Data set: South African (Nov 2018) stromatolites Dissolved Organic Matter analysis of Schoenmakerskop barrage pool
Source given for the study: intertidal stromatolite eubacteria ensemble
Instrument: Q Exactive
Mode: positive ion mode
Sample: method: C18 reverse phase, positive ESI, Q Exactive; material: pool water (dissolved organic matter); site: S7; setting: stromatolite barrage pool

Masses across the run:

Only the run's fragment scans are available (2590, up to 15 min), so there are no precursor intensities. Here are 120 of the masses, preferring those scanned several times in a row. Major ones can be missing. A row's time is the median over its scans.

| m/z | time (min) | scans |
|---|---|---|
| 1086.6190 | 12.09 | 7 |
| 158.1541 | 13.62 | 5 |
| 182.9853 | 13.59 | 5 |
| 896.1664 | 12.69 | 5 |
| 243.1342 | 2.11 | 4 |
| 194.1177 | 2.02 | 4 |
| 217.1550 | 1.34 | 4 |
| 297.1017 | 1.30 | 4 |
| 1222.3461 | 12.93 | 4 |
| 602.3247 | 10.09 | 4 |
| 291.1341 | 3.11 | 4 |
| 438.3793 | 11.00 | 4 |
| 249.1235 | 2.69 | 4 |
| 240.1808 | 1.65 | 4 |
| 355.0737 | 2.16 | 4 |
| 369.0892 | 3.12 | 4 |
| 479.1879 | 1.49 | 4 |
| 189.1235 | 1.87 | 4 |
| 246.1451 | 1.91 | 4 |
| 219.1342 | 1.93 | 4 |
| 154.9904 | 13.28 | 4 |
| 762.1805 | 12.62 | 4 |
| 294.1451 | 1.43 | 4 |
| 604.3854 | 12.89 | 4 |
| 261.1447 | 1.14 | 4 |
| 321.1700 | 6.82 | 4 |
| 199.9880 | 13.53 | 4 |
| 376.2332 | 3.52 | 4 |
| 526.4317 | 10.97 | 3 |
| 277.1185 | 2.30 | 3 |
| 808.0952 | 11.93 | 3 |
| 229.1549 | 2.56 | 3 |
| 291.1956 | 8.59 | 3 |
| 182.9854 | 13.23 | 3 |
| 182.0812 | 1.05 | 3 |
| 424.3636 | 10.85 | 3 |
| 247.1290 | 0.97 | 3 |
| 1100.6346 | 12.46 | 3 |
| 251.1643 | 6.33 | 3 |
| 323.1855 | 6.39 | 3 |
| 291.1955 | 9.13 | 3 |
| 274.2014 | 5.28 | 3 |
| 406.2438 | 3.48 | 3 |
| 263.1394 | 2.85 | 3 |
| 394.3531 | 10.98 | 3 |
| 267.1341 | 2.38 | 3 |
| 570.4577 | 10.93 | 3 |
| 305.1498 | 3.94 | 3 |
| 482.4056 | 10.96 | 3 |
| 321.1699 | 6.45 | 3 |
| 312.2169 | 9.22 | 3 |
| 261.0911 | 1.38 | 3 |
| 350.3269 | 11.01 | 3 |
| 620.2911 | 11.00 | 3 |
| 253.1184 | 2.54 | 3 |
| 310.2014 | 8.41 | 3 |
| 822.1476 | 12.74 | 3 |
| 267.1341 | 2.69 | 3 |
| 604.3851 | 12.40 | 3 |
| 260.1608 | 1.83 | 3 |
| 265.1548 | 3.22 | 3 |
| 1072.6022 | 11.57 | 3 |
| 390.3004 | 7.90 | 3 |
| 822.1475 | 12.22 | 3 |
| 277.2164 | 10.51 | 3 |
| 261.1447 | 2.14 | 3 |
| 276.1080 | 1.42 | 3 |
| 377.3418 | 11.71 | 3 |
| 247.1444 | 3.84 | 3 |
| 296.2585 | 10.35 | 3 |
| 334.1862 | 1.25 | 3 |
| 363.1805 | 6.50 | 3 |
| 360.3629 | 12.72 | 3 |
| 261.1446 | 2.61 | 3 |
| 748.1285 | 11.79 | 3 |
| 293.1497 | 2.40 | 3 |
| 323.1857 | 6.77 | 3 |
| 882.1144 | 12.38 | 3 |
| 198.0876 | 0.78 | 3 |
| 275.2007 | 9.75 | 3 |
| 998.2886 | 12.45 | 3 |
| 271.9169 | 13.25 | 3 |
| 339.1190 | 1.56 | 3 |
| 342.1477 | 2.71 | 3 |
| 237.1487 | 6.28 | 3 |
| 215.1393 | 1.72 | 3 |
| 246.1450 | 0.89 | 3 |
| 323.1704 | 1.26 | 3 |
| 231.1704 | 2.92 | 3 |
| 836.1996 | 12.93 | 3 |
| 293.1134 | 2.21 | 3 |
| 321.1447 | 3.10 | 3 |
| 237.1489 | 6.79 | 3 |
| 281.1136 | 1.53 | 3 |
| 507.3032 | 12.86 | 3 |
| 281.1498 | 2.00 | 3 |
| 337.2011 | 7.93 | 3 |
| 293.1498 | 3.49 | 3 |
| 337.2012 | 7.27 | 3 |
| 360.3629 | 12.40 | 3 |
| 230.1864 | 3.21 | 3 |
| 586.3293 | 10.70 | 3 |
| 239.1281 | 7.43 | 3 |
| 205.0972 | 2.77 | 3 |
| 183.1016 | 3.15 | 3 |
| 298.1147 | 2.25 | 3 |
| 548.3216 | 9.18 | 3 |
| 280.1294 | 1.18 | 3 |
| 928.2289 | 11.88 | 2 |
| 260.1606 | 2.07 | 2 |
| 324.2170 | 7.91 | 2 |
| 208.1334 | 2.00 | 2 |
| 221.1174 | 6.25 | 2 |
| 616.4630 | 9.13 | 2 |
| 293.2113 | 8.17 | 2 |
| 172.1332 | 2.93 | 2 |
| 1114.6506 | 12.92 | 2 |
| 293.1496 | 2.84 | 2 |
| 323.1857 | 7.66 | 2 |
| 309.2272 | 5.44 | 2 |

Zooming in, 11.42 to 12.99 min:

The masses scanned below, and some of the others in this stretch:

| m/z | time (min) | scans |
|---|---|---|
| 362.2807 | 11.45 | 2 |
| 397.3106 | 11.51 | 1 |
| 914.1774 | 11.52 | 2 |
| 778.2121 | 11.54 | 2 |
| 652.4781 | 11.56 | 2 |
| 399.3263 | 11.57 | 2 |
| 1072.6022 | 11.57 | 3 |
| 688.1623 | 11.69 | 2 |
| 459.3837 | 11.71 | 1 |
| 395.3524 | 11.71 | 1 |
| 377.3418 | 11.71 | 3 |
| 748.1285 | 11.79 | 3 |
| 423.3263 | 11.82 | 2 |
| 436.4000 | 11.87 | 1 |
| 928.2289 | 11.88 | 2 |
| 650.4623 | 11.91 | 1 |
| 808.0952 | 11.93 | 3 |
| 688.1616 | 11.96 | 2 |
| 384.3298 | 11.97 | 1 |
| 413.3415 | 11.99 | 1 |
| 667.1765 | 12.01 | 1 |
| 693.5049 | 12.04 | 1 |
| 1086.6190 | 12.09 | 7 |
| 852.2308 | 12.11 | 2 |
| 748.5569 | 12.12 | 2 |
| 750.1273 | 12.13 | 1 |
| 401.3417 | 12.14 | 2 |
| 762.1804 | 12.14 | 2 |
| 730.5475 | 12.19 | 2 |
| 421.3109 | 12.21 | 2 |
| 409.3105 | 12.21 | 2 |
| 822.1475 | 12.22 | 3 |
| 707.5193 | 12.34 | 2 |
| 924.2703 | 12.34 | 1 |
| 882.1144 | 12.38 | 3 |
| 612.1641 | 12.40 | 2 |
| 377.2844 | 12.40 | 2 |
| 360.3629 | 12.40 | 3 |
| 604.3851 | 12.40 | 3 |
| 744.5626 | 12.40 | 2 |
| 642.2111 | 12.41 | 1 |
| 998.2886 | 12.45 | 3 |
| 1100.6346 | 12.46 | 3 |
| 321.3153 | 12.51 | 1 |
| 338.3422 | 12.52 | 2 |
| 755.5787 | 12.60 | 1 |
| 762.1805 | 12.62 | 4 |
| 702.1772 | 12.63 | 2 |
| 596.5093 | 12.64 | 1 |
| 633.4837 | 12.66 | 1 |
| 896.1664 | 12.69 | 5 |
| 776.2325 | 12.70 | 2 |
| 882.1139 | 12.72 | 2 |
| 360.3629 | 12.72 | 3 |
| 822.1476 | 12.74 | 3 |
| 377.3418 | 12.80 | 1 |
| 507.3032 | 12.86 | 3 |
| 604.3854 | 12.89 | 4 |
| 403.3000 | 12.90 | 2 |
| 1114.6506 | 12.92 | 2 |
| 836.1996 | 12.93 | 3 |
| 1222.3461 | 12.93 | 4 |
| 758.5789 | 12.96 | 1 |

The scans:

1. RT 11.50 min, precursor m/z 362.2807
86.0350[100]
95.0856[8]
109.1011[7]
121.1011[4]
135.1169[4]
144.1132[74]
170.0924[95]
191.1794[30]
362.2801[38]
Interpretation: C21H36N3O2+; most likely C21H35N3O2 as [M+H]+. No structure assigned. Estimated probability 0.80.
Peak assignments: 95.0856 C7H11+ | 109.1011 C8H13+ | 135.1169 C10H15+ | 144.1132 C6H14N3O+ | 170.0924 C7H12N3O2+ | 191.1794 C14H23+ | 362.2801 C21H36N3O2+ (precursor)

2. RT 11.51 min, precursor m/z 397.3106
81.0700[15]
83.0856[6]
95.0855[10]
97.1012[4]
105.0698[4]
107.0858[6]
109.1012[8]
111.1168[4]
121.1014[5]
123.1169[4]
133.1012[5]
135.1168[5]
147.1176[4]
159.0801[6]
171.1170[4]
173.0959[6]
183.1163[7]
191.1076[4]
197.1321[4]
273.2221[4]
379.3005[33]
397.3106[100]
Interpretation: Composition C27H41O2+; not identified further. Estimated probability 1.00.
Peak assignments: 81.0700 C6H9+ | 83.0856 C6H11+ | 95.0855 C7H11+ | 97.1012 C7H13+ | 105.0698 C8H9+ | 107.0858 C8H11+ | 109.1012 C8H13+ | 111.1168 C8H15+ | 123.1169 C9H15+ | 135.1168 C10H15+ | 147.1176 C11H15+ | 159.0801 C11H11O+ | 171.1170 C13H15+ | 173.0959 C12H13O+ | 183.1163 C14H15+ | 191.1076 C12H15O2+ | 197.1321 C15H17+ | 273.2221 C19H29O+ | 379.3005 C27H39O+ | 397.3106 C27H41O2+ (precursor)

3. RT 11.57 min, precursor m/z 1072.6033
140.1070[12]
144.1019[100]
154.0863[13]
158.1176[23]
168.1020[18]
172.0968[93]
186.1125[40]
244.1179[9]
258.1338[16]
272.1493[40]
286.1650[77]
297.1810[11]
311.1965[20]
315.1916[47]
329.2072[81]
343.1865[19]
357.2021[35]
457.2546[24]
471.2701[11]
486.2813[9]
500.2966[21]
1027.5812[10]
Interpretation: C50H86N7O18+; most likely C50H82N6O18 as [M+NH4]+. No structure assigned. Estimated probability 0.91.
Peak assignments: 140.1070 C8H14NO+ | 144.1019 C7H14NO2+ | 154.0863 C8H12NO2+ | 158.1176 C8H16NO2+ | 168.1020 C9H14NO2+ | 172.0968 C8H14NO3+ | 186.1125 C9H16NO3+ | 244.1179 C11H18NO5+ | 258.1338 C12H20NO5+ | 272.1493 C13H22NO5+ | 286.1650 C14H24NO5+ | 297.1810 C15H25N2O4+ | 311.1965 C16H27N2O4+ | 315.1916 C15H27N2O5+ | 329.2072 C16H29N2O5+ | 1027.5812 C49H83N6O17+

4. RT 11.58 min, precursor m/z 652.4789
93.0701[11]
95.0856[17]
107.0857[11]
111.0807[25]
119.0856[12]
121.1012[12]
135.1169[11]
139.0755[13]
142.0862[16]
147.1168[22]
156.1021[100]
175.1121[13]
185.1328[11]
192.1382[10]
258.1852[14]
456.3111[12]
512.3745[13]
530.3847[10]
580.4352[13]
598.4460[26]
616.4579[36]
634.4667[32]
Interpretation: Composition C37H66NO8+; not identified further. Estimated probability 0.97.
Peak assignments: 93.0701 C7H9+ | 95.0856 C7H11+ | 107.0857 C8H11+ | 111.0807 C7H11O+ | 119.0856 C9H11+ | 135.1169 C10H15+ | 139.0755 C8H11O2+ | 142.0862 C7H12NO2+ | 147.1168 C11H15+ | 156.1021 C8H14NO2+ | 175.1121 C12H15O+ | 185.1328 C14H17+ | 192.1382 C12H18NO+ | 258.1852 C17H24NO+ | 580.4352 C37H58NO4+ | 598.4460 C37H60NO5+ | 616.4579 C37H62NO6+ | 634.4667 C37H64NO7+

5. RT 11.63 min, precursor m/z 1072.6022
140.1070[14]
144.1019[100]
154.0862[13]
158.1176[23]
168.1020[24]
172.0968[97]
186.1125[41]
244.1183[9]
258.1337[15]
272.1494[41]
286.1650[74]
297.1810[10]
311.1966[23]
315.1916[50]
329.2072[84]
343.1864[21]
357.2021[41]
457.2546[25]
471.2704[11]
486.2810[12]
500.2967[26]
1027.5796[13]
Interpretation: C50H86N7O18+; most likely C50H82N6O18 as [M+NH4]+. No structure assigned. Estimated probability 0.91.
Peak assignments: 140.1070 C8H14NO+ | 144.1019 C7H14NO2+ | 154.0862 C8H12NO2+ | 158.1176 C8H16NO2+ | 168.1020 C9H14NO2+ | 172.0968 C8H14NO3+ | 186.1125 C9H16NO3+ | 258.1337 C12H20NO5+ | 272.1494 C13H22NO5+ | 286.1650 C14H24NO5+ | 297.1810 C15H25N2O4+ | 311.1966 C16H27N2O4+ | 315.1916 C15H27N2O5+ | 329.2072 C16H29N2O5+ | 343.1864 C16H27N2O6+ | 1027.5796 C49H83N6O17+

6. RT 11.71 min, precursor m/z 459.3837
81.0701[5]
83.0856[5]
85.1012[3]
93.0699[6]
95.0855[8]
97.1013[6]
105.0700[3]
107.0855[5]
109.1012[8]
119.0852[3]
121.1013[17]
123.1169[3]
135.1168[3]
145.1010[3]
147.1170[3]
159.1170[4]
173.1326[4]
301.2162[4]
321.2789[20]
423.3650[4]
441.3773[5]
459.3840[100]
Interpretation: Composition C30H51O3+; not identified further. Estimated probability 1.00.
Peak assignments: 81.0701 C6H9+ | 83.0856 C6H11+ | 85.1012 C6H13+ | 93.0699 C7H9+ | 95.0855 C7H11+ | 97.1013 C7H13+ | 105.0700 C8H9+ | 107.0855 C8H11+ | 109.1012 C8H13+ | 119.0852 C9H11+ | 123.1169 C9H15+ | 135.1168 C10H15+ | 145.1010 C11H13+ | 147.1170 C11H15+ | 159.1170 C12H15+ | 173.1326 C13H17+ | 301.2162 C20H29O2+ | 321.2789 C21H37O2+ | 459.3840 C30H51O3+ (precursor)

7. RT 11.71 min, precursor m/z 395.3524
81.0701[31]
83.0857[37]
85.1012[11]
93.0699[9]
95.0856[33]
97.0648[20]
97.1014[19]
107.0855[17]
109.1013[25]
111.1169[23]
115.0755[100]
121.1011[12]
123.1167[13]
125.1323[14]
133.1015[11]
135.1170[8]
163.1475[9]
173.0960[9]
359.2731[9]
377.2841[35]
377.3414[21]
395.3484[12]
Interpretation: Best ion formula, uncertain: C25H47O3+. Estimated probability 0.79.
Peak assignments: 81.0701 C6H9+ | 83.0857 C6H11+ | 85.1012 C6H13+ | 93.0699 C7H9+ | 95.0856 C7H11+ | 97.0648 C6H9O+ | 97.1014 C7H13+ | 107.0855 C8H11+ | 109.1013 C8H13+ | 111.1169 C8H15+ | 115.0755 C6H11O2+ | 123.1167 C9H15+ | 125.1323 C9H17+ | 135.1170 C10H15+ | 163.1475 C12H19+ | 377.3414 C25H45O2+ | 395.3484 C25H47O3+ (precursor)

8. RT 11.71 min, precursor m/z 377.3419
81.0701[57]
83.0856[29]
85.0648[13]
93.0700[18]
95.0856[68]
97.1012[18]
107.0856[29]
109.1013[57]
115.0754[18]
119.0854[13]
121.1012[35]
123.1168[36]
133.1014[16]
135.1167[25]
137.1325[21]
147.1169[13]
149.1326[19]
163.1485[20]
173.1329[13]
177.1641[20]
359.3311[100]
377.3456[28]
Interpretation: Composition C25H45O2+; not identified further. Estimated probability 0.99.
Peak assignments: 81.0701 C6H9+ | 83.0856 C6H11+ | 85.0648 C5H9O+ | 93.0700 C7H9+ | 95.0856 C7H11+ | 97.1012 C7H13+ | 107.0856 C8H11+ | 109.1013 C8H13+ | 115.0754 C6H11O2+ | 119.0854 C9H11+ | 123.1168 C9H15+ | 135.1167 C10H15+ | 137.1325 C10H17+ | 147.1169 C11H15+ | 149.1326 C11H17+ | 163.1485 C12H19+ | 173.1329 C13H17+ | 177.1641 C13H21+ | 359.3311 C25H43O+ | 377.3456 C25H45O2+ (precursor)

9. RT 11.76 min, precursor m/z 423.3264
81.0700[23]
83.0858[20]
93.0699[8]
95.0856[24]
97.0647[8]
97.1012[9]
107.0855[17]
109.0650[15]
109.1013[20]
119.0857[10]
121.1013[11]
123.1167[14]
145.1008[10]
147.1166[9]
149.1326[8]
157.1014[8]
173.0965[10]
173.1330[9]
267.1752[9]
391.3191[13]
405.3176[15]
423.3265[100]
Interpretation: Composition C29H43O2+; not identified further. Estimated probability 0.95.
Peak assignments: 81.0700 C6H9+ | 83.0858 C6H11+ | 93.0699 C7H9+ | 95.0856 C7H11+ | 97.0647 C6H9O+ | 97.1012 C7H13+ | 107.0855 C8H11+ | 109.0650 C7H9O+ | 109.1013 C8H13+ | 119.0857 C9H11+ | 123.1167 C9H15+ | 145.1008 C11H13+ | 147.1166 C11H15+ | 149.1326 C11H17+ | 157.1014 C12H13+ | 173.0965 C12H13O+ | 173.1330 C13H17+ | 267.1752 C19H23O+ | 423.3265 C29H43O2+ (precursor)

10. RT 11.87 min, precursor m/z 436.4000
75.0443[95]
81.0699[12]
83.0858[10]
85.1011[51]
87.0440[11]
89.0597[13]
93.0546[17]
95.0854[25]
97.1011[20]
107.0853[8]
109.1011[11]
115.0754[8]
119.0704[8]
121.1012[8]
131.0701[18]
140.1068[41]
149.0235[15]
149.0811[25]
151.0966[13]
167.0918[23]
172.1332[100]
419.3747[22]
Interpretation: Composition C24H54NO5+; not identified further. Estimated probability 0.99. Likely class: Glycerolipids.
Peak assignments: 75.0443 C3H7O2+ | 81.0699 C6H9+ | 83.0858 C6H11+ | 85.1011 C6H13+ | 87.0440 C4H7O2+ | 93.0546 C3H9O3+ | 95.0854 C7H11+ | 97.1011 C7H13+ | 107.0853 C8H11+ | 109.1011 C8H13+ | 115.0754 C6H11O2+ | 119.0704 C5H11O3+ | 131.0701 C6H11O3+ | 149.0811 C6H13O4+ | 151.0966 C6H15O4+ | 167.0918 C6H15O5+ | 172.1332 C9H18NO2+

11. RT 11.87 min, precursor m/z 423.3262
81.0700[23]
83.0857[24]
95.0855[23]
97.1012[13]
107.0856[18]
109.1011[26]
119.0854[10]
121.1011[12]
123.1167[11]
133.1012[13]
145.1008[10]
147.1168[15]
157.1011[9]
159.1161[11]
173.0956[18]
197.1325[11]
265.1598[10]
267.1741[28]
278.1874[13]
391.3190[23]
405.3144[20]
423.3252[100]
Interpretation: Composition C29H43O2+; not identified further. Estimated probability 0.91.
Peak assignments: 81.0700 C6H9+ | 83.0857 C6H11+ | 95.0855 C7H11+ | 97.1012 C7H13+ | 107.0856 C8H11+ | 109.1011 C8H13+ | 119.0854 C9H11+ | 123.1167 C9H15+ | 145.1008 C11H13+ | 147.1168 C11H15+ | 157.1011 C12H13+ | 159.1161 C12H15+ | 173.0956 C12H13O+ | 197.1325 C15H17+ | 267.1741 C19H23O+ | 405.3144 C29H41O+ | 423.3252 C29H43O2+ (precursor)

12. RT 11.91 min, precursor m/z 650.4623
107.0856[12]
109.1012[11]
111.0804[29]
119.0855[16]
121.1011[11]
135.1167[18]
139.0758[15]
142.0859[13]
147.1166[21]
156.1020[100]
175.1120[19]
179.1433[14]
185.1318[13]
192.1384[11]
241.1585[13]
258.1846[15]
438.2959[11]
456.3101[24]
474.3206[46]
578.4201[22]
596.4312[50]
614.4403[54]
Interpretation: Best ion formula, uncertain: C37H64NO8+. Estimated probability 0.84.
Peak assignments: 107.0856 C8H11+ | 109.1012 C8H13+ | 111.0804 C7H11O+ | 119.0855 C9H11+ | 135.1167 C10H15+ | 139.0758 C8H11O2+ | 142.0859 C7H12NO2+ | 147.1166 C11H15+ | 156.1020 C8H14NO2+ | 175.1120 C12H15O+ | 179.1433 C12H19O+ | 185.1318 C14H17+ | 192.1384 C12H18NO+ | 241.1585 C17H21O+ | 258.1846 C17H24NO+ | 474.3206 C28H44NO5+ | 578.4201 C37H56NO4+ | 596.4312 C37H58NO5+ | 614.4403 C37H60NO6+

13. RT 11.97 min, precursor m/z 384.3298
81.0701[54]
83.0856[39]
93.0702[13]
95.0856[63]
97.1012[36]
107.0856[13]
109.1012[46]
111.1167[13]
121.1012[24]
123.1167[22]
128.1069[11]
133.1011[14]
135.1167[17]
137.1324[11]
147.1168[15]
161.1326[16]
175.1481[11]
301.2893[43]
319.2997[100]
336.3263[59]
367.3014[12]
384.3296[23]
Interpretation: C23H46NOS+; most likely C23H45NOS as [M+H]+. No structure assigned. Estimated probability 0.85.
Peak assignments: 81.0701 C6H9+ | 83.0856 C6H11+ | 93.0702 C7H9+ | 95.0856 C7H11+ | 97.1012 C7H13+ | 107.0856 C8H11+ | 109.1012 C8H13+ | 111.1167 C8H15+ | 123.1167 C9H15+ | 128.1069 C7H14NO+ | 135.1167 C10H15+ | 137.1324 C10H17+ | 147.1168 C11H15+ | 161.1326 C12H17+ | 175.1481 C13H19+ | 301.2893 C22H37+ | 319.2997 C22H39O+ | 336.3263 C22H42NO+ | 384.3296 C23H46NOS+ (precursor)

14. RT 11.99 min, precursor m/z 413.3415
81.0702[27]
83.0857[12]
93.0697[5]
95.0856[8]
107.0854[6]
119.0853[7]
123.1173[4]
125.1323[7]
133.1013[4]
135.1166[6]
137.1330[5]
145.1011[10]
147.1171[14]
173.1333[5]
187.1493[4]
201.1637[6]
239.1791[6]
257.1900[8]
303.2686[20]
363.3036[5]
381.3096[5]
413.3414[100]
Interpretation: Composition C28H45O2+; not identified further. Estimated probability 1.00.
Peak assignments: 81.0702 C6H9+ | 83.0857 C6H11+ | 93.0697 C7H9+ | 95.0856 C7H11+ | 107.0854 C8H11+ | 119.0853 C9H11+ | 123.1173 C9H15+ | 125.1323 C9H17+ | 135.1166 C10H15+ | 137.1330 C10H17+ | 145.1011 C11H13+ | 147.1171 C11H15+ | 173.1333 C13H17+ | 201.1637 C15H21+ | 239.1791 C18H23+ | 257.1900 C18H25O+ | 303.2686 C21H35O+ | 363.3036 C27H39+ | 413.3414 C28H45O2+ (precursor)

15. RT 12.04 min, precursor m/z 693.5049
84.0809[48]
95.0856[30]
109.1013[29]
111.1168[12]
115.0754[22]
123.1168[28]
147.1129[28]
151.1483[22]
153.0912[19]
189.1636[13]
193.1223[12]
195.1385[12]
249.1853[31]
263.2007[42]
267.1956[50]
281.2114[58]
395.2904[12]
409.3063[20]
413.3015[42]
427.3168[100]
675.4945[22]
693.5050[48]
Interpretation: C39H69N2O8+; most likely C39H68N2O8 as [M+H]+. No structure assigned. Estimated probability 0.71.
Peak assignments: 84.0809 C5H10N+ | 95.0856 C7H11+ | 109.1013 C8H13+ | 111.1168 C8H15+ | 115.0754 C6H11O2+ | 123.1168 C9H15+ | 147.1129 C6H15N2O2+ | 151.1483 C11H19+ | 153.0912 C9H13O2+ | 189.1636 C14H21+ | 193.1223 C12H17O2+ | 195.1385 C12H19O2+ | 249.1853 C16H25O2+ | 263.2007 C17H27O2+ | 267.1956 C16H27O3+ | 281.2114 C17H29O3+ | 395.2904 C22H39N2O4+ | 409.3063 C23H41N2O4+ | 413.3015 C22H41N2O5+ | 427.3168 C23H43N2O5+ | 675.4945 C39H67N2O7+ | 693.5050 C39H69N2O8+ (precursor)

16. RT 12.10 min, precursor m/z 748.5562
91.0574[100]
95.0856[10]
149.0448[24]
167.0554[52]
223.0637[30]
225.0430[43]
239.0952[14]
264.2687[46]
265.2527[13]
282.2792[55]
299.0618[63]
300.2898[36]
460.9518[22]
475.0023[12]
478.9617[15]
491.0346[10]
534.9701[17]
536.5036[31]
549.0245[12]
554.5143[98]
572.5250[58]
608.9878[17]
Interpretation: Best ion formula, uncertain: C40H78NO11+. Another ion of the same compound would help confirm this. Estimated probability 0.52.
Peak assignments: 95.0856 C7H11+ | 149.0448 C5H9O5+ | 167.0554 C5H11O6+ | 223.0637 C14H9NO2+• | 264.2687 C18H34N+ | 265.2527 C18H33O+ | 282.2792 C18H36NO+ | 299.0618 C9H15O11+ | 300.2898 C18H38NO2+ | 536.5036 C34H66NO3+ | 554.5143 C34H68NO4+ | 572.5250 C34H70NO5+

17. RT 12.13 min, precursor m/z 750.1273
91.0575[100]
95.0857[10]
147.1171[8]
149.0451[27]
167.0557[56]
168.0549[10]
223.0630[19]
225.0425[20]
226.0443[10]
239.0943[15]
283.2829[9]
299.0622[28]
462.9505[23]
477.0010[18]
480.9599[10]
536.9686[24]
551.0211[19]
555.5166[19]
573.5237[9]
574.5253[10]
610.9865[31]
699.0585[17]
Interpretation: Low-mass fragments fit 147.1171 C11H15+, 95.0857 C7H11+.

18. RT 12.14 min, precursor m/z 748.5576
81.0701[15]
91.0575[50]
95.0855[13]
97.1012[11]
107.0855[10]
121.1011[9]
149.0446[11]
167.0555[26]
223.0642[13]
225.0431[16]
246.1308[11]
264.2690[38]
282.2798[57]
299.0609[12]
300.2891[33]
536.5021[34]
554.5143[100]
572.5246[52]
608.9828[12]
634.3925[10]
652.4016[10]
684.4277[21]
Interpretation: C40H78NO11+; most likely C40H77NO11 as [M+H]+. No structure assigned. Estimated probability 0.91.
Peak assignments: 81.0701 C6H9+ | 95.0855 C7H11+ | 97.1012 C7H13+ | 107.0855 C8H11+ | 149.0446 C5H9O5+ | 167.0555 C5H11O6+ | 264.2690 C18H34N+ | 282.2798 C18H36NO+ | 299.0609 C9H15O11+ | 300.2891 C18H38NO2+ | 536.5021 C34H66NO3+ | 554.5143 C34H68NO4+ | 572.5246 C34H70NO5+
Ranked candidates for C40H77NO11 [M+H]+: 0.15 CCCCCCCCCCCCCCC(O)C(=O)NC(COC1OC(C(=O)O)C(O)C(O)C1O)C(O)C(O)CCCCCCCCCCCCCC (in silico) | 0.04 CCCCCCCCCCCCCCC(O)C(=O)NC(COC1OC(C(=O)O)C(O)C(O)C1O)C(O)C(O)CCCCCCCCCCCC(C)C (in silico) | 0.81 none of these

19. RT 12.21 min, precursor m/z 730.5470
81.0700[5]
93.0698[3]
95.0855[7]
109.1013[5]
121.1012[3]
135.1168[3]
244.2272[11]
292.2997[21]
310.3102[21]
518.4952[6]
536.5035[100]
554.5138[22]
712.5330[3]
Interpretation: C40H76NO10+; most likely C40H75NO10 as [M+H]+. No structure assigned. Estimated probability 0.97.
Peak assignments: 81.0700 C6H9+ | 95.0855 C7H11+ | 109.1013 C8H13+ | 244.2272 C14H30NO2+ | 292.2997 C20H38N+ | 310.3102 C20H40NO+ | 536.5035 C34H66NO3+ | 554.5138 C34H68NO4+
Ranked candidates for C40H75NO10 [M+H]+: 0.45 CCCCCCC=CCCCCCCCCCC(O)C(COC1OC(C(=O)O)C(O)C(O)C1O)NC(=O)C(O)CCCCCCCCCCCC | 0.55 none of these

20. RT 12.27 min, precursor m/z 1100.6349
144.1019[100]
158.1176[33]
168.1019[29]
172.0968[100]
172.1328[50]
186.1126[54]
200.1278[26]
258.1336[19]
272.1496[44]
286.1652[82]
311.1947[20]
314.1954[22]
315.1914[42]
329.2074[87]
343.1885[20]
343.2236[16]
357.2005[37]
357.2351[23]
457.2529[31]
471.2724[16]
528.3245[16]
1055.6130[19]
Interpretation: C52H90N7O18+; most likely C52H86N6O18 as [M+NH4]+. No structure assigned. Estimated probability 0.97.
Peak assignments: 144.1019 C7H14NO2+ | 158.1176 C8H16NO2+ | 168.1019 C9H14NO2+ | 172.0968 C8H14NO3+ | 172.1328 C9H18NO2+ | 186.1126 C9H16NO3+ | 200.1278 C10H18NO3+ | 258.1336 C12H20NO5+ | 314.1954 C16H28NO5+ | 315.1914 C15H27N2O5+ | 343.1885 C17H23N6O2+ | 357.2351 C13H33N4O7+ | 1055.6130 C51H87N6O17+

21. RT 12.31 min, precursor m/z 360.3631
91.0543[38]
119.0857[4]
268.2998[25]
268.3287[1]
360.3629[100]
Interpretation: Cetalkonium, CCCCCCCCCCCCCCCC[N+](C)(C)Cc1ccccc1 or a close isomer (C25H46N, [M]+). Estimated probability 0.97.
Peak assignments: 91.0543 C7H7+ | 119.0857 C9H11+ | 268.2998 C18H38N+ | 360.3629 C25H46N+ (precursor)

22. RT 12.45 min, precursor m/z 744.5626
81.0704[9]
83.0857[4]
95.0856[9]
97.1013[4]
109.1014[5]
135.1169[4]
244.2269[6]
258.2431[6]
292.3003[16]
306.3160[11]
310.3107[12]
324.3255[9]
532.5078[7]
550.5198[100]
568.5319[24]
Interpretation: C41H78NO10+; most likely C41H77NO10 as [M+H]+. No structure assigned. Estimated probability 0.91. Likely class: Sphingolipids.
Peak assignments: 81.0704 C6H9+ | 83.0857 C6H11+ | 95.0856 C7H11+ | 97.1013 C7H13+ | 109.1014 C8H13+ | 244.2269 C14H30NO2+ | 258.2431 C15H32NO2+ | 292.3003 C20H38N+ | 306.3160 C21H40N+ | 310.3107 C20H40NO+ | 324.3255 C21H42NO+ | 532.5078 C35H66NO2+ | 550.5198 C35H68NO3+
Ranked candidates for C41H77NO10 [M+H]+: 0.50 CCCCCCCCCCCCC(O)C(=O)NC(COC1OC(C(=O)O)C(O)C(O)C1O)C(O)CCCCCCCCCC1CC1CCCCCC | 0.50 none of these

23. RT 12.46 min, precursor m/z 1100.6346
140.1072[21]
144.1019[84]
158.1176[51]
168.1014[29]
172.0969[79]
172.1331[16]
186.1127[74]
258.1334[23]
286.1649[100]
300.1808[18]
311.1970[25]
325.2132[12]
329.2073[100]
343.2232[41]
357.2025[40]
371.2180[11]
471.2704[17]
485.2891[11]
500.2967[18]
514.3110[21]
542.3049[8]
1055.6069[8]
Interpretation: C52H90N7O18+; most likely C52H86N6O18 as [M+NH4]+. No structure assigned. Estimated probability 0.99. Likely class: Peptidomimetics.
Peak assignments: 140.1072 C8H14NO+ | 144.1019 C7H14NO2+ | 158.1176 C8H16NO2+ | 168.1014 C9H14NO2+ | 172.0969 C8H14NO3+ | 172.1331 C9H18NO2+ | 186.1127 C9H16NO3+ | 258.1334 C12H20NO5+ | 286.1649 C14H24NO5+ | 485.2891 C29H41O6+

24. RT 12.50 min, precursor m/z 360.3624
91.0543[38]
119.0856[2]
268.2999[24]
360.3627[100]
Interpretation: Cetalkonium, CCCCCCCCCCCCCCCC[N+](C)(C)Cc1ccccc1 or a close isomer (C25H46N, [M]+). Estimated probability 0.97.
Peak assignments: 91.0543 C7H7+ | 119.0856 C9H11+ | 268.2999 C18H38N+ | 360.3627 C25H46N+ (precursor)

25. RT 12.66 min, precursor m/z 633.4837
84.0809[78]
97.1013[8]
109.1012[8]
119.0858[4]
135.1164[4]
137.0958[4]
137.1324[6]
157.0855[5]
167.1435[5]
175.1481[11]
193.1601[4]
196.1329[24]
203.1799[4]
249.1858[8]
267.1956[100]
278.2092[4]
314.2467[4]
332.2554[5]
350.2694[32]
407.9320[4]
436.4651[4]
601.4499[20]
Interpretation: Ranked ion formulas (unconfirmed): C37H65N2O6+, score 0.62. Under C37H65N2O6+: peaks explained: 350.2694 C21H36NO3+, 267.1956 C16H27O3+, 249.1858 C16H25O2+, 203.1799 C15H23+, 196.1329 C11H18NO2+, 175.1481 C13H19+, 167.1435 C11H19O+, 157.0855 C8H13O3+, 137.1324 C10H17+, 135.1164 C10H15+, 109.1012 C8H13+, 97.1013 C7H13+, 84.0809 C5H10N+.

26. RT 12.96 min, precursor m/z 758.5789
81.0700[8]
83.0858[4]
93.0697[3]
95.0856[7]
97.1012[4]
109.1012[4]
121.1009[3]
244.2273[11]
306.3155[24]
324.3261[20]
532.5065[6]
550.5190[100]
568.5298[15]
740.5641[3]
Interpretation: Ranked ion formulas (unconfirmed): C42H80NO10+, score 0.77. The first would be C42H79NO10 as [M+H]+. Under C42H80NO10+: peaks explained: 568.5298 C35H70NO4+, 550.5190 C35H68NO3+, 324.3261 C21H42NO+, 306.3155 C21H40N+, 244.2273 C14H30NO2+, 109.1012 C8H13+, 97.1012 C7H13+, 95.0856 C7H11+, 83.0858 C6H11+, 81.0700 C6H9+.

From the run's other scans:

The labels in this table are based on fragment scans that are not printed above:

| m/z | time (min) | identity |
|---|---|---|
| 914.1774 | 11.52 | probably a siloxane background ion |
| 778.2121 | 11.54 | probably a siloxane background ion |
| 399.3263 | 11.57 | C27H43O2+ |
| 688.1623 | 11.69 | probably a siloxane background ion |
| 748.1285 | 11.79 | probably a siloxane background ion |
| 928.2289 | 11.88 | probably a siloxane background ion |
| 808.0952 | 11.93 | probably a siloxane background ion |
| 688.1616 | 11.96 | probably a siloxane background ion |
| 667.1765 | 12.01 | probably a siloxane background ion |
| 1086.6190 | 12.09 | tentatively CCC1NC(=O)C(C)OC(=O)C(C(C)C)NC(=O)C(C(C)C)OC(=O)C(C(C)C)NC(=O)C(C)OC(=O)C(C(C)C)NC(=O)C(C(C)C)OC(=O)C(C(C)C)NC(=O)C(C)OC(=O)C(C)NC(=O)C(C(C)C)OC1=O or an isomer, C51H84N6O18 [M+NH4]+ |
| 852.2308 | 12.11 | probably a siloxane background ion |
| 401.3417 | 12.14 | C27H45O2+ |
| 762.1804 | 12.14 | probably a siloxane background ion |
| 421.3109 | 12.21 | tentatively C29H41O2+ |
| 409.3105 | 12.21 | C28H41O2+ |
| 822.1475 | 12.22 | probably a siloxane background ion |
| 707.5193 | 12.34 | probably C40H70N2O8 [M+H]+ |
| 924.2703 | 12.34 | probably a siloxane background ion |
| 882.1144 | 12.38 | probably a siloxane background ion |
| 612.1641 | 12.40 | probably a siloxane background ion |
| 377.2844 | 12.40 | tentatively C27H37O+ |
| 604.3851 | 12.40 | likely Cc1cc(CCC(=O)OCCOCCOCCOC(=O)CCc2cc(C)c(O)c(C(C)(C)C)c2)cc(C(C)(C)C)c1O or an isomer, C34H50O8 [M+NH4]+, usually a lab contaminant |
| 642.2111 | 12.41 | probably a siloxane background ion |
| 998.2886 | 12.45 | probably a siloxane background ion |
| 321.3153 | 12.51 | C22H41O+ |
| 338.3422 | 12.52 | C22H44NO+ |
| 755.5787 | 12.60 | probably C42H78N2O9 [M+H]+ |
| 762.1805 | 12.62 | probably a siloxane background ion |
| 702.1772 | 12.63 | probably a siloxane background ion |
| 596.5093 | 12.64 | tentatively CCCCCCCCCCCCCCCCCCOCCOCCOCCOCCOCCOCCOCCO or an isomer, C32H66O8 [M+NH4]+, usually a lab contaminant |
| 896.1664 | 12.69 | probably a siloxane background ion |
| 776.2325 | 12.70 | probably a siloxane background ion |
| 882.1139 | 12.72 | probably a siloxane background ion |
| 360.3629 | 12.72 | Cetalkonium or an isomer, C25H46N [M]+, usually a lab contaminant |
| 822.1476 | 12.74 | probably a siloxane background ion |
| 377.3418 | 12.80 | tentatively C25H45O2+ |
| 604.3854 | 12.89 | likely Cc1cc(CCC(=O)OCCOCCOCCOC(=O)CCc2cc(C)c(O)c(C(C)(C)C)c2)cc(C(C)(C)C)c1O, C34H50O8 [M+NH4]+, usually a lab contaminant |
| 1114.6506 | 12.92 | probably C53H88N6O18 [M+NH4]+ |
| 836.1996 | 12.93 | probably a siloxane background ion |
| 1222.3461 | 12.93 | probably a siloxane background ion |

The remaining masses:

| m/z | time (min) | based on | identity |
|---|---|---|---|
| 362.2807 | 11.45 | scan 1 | probably C21H35N3O2 [M+H]+ |
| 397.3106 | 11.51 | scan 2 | C27H41O2+ |
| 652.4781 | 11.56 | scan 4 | C37H66NO8+ |
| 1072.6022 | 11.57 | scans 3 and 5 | probably C50H82N6O18 [M+NH4]+ |
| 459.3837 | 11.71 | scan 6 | C30H51O3+ |
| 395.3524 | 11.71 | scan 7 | tentatively C25H47O3+ |
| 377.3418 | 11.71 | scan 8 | C25H45O2+ |
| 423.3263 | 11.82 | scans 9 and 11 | C29H43O2+ |
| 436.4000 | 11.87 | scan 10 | C24H54NO5+ |
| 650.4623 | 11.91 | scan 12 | tentatively C37H64NO8+ |
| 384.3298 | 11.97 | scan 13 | probably C23H45NOS [M+H]+ |
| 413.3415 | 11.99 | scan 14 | C28H45O2+ |
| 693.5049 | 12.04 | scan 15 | probably C39H68N2O8 [M+H]+ |
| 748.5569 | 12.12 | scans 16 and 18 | probably C40H77NO11 [M+H]+ |
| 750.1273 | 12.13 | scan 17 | unassigned |
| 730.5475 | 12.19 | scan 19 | probably C40H75NO10 [M+H]+ |
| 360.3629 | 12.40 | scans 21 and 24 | Cetalkonium or an isomer, C25H46N [M]+, usually a lab contaminant |
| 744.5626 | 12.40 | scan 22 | probably C41H77NO10 [M+H]+ |
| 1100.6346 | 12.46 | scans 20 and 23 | probably C52H86N6O18 [M+NH4]+ |
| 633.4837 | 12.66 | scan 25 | unassigned |
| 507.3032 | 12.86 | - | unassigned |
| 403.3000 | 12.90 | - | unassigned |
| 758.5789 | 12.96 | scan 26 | unassigned |